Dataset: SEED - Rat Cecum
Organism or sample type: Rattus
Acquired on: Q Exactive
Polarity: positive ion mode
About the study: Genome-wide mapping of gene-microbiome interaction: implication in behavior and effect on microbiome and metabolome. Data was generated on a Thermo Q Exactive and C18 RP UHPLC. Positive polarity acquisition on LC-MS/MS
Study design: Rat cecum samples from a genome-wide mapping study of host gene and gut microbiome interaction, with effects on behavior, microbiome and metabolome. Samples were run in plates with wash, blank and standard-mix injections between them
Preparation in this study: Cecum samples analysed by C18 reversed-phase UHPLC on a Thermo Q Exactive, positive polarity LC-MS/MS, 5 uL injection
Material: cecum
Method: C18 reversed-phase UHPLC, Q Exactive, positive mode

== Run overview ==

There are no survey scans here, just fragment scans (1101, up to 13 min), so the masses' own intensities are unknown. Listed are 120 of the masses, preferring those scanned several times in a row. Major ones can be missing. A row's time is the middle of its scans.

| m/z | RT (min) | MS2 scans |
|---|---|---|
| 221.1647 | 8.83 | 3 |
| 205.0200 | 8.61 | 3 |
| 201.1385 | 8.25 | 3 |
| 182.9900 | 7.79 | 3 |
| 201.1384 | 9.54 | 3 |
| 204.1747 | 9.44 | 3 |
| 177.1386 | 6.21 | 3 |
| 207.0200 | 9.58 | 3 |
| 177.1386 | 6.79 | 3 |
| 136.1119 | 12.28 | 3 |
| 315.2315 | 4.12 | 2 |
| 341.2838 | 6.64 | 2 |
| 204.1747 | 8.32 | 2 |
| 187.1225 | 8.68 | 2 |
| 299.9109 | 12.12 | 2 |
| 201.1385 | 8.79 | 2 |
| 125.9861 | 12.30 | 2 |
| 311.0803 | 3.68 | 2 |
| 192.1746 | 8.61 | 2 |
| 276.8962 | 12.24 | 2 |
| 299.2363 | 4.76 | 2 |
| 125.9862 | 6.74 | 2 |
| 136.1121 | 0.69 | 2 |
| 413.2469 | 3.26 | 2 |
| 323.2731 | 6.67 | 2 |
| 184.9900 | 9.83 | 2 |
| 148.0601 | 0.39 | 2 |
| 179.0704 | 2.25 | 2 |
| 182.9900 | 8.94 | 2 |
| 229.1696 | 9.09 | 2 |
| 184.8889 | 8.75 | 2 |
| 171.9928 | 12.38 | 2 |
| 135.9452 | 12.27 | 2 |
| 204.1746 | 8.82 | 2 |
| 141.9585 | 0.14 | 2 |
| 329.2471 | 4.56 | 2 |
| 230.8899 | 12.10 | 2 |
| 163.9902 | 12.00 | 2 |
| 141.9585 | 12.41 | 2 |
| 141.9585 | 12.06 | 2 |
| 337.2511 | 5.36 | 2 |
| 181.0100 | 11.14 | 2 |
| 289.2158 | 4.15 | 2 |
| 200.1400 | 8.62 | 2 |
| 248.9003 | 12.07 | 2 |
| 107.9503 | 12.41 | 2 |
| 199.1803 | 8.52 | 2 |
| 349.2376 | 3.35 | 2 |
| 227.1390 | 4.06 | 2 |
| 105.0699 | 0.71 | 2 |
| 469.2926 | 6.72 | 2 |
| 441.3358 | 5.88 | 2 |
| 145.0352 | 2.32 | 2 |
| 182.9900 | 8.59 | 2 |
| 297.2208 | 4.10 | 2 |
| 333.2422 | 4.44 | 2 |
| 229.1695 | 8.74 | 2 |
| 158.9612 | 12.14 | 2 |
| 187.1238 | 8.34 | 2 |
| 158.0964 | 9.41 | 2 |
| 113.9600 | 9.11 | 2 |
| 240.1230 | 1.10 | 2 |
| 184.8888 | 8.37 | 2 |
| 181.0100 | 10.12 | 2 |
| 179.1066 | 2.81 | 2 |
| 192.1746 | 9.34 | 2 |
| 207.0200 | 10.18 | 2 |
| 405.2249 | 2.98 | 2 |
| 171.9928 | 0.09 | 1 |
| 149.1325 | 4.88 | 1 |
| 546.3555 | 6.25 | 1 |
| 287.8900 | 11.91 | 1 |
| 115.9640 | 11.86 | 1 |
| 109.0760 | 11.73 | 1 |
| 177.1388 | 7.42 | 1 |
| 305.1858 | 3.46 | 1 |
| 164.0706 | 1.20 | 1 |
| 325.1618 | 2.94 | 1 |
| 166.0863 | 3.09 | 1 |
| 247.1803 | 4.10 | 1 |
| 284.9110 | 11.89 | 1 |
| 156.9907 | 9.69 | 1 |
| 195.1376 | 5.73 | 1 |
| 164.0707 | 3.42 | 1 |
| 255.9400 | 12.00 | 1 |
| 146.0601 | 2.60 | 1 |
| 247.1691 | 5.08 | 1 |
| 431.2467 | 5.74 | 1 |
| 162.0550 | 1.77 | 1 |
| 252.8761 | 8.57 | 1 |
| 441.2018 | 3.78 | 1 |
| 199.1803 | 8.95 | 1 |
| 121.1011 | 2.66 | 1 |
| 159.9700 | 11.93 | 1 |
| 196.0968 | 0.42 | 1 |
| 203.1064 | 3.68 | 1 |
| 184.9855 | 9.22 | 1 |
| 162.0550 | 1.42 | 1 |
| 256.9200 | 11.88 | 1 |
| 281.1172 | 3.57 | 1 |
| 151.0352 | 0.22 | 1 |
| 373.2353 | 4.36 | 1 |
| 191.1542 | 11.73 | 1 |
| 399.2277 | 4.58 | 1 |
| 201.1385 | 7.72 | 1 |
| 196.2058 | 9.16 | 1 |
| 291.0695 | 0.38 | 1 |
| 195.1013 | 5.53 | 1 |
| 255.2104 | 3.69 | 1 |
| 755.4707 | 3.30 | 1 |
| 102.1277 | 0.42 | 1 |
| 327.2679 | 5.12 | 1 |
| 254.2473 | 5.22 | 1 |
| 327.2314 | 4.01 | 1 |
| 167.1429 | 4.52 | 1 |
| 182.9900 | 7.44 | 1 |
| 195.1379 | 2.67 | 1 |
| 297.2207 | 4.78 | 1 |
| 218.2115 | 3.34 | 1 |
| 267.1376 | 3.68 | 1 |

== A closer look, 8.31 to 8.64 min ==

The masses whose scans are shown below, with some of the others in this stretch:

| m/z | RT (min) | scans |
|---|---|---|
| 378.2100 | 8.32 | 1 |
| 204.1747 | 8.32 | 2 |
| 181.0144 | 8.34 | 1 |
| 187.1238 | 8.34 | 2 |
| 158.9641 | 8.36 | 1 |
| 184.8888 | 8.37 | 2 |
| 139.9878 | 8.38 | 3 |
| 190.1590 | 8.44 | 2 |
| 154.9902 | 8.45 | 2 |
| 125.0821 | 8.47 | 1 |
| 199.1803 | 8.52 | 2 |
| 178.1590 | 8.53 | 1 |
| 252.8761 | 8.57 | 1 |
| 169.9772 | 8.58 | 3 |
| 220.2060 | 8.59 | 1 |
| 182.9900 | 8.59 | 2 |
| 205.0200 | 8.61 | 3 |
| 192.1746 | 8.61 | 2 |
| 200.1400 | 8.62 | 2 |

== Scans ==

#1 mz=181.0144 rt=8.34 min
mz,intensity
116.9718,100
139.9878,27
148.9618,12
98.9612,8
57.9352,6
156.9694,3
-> Reads as inorganic or metal-containing ion. (p = 0.80)

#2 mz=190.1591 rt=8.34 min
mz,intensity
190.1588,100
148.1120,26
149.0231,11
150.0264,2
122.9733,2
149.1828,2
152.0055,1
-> Best ion formula, uncertain: C13H20N+. (p = 0.78).
Peaks:
  148.1120 C10H14N+ (loss of C3H6)
  190.1588 C13H20N+ (precursor)

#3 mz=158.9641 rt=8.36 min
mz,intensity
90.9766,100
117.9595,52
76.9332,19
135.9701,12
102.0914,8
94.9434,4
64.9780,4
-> Reads as salt cluster ion. (p = 0.80)

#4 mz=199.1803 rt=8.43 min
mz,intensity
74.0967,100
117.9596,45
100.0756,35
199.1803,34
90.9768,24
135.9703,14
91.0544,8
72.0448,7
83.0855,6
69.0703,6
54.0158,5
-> Best ion formula, uncertain: C11H23N2O+. (p = 0.61).
Peaks:
  69.0703 C5H9+
  72.0448 C3H6NO+
  74.0967 C4H12N+
  83.0855 C6H11+
  91.0544 C7H7+
  100.0756 C5H10NO+ (loss of C6H13N)
  199.1803 C11H23N2O+ (precursor)
Structure candidates for C11H22N2O [M+H]+, most likely first:
  3-cyclohexyl-1,1-diethylurea, CCN(CC)C(=O)NC1CCCCC1 0.49
  something else 0.51

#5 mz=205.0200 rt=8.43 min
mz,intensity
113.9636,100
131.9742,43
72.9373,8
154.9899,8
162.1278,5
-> Reads as inorganic or metal-containing ion. (p = 0.80)

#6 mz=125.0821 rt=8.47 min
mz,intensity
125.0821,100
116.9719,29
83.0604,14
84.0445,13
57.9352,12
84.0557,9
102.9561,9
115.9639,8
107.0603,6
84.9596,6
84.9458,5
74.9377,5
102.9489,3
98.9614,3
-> By mass alone: 84.0557 C3H6N3+, 84.0445 C4H6NO+, 83.0604 C4H7N2+. Possible markers: 84.0445 (glutamate or glutamine fragment).

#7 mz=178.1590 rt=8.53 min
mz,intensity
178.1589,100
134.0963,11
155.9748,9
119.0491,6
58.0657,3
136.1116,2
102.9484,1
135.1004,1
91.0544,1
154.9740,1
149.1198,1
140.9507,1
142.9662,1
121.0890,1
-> Best ion formula, uncertain: C12H20N+.

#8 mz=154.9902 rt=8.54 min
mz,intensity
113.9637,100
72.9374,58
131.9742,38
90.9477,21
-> Reads as inorganic or metal-containing ion. (p = 0.80)

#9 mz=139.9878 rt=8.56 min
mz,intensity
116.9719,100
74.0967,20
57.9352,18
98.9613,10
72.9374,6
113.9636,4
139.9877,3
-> Reads as inorganic or metal-containing ion. (p = 0.80)

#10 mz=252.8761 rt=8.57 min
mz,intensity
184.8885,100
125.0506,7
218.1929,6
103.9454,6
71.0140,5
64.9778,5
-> Reads as inorganic or metal-containing ion. (p = 0.65)

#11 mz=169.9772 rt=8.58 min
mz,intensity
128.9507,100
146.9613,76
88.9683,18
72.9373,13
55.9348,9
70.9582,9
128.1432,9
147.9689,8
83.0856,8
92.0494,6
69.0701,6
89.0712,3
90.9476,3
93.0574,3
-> Reads as inorganic or metal-containing ion. (p = 0.80)

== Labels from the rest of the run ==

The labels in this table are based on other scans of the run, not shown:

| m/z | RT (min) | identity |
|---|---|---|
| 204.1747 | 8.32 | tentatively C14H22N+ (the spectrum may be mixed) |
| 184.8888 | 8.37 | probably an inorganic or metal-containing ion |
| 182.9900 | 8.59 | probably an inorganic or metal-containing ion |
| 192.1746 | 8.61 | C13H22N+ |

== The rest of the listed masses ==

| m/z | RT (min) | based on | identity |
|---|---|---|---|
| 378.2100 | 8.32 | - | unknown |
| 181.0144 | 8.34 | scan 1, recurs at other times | probably an inorganic or metal-containing ion (perhaps background, or a peak's tail) |
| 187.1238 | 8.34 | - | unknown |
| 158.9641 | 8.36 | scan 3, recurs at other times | probably a salt cluster ion (perhaps background, or a peak's tail) |
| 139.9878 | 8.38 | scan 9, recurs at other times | probably an inorganic or metal-containing ion (perhaps background, or a peak's tail) |
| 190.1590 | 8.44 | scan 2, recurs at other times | tentatively C13H20N+ (perhaps background, or a peak's tail) |
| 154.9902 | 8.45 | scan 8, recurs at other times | probably an inorganic or metal-containing ion (perhaps background, or a peak's tail) |
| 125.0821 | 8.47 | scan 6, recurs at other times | unknown (perhaps background, or a peak's tail) |
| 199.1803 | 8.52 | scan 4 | tentatively C11H23N2O+ |
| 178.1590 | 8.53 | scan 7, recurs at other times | tentatively C12H20N+ (perhaps background, or a peak's tail) |
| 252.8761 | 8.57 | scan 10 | probably an inorganic or metal-containing ion |
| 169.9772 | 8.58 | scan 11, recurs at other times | probably an inorganic or metal-containing ion (perhaps background, or a peak's tail) |
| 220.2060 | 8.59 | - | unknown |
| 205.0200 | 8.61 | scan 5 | probably an inorganic or metal-containing ion |
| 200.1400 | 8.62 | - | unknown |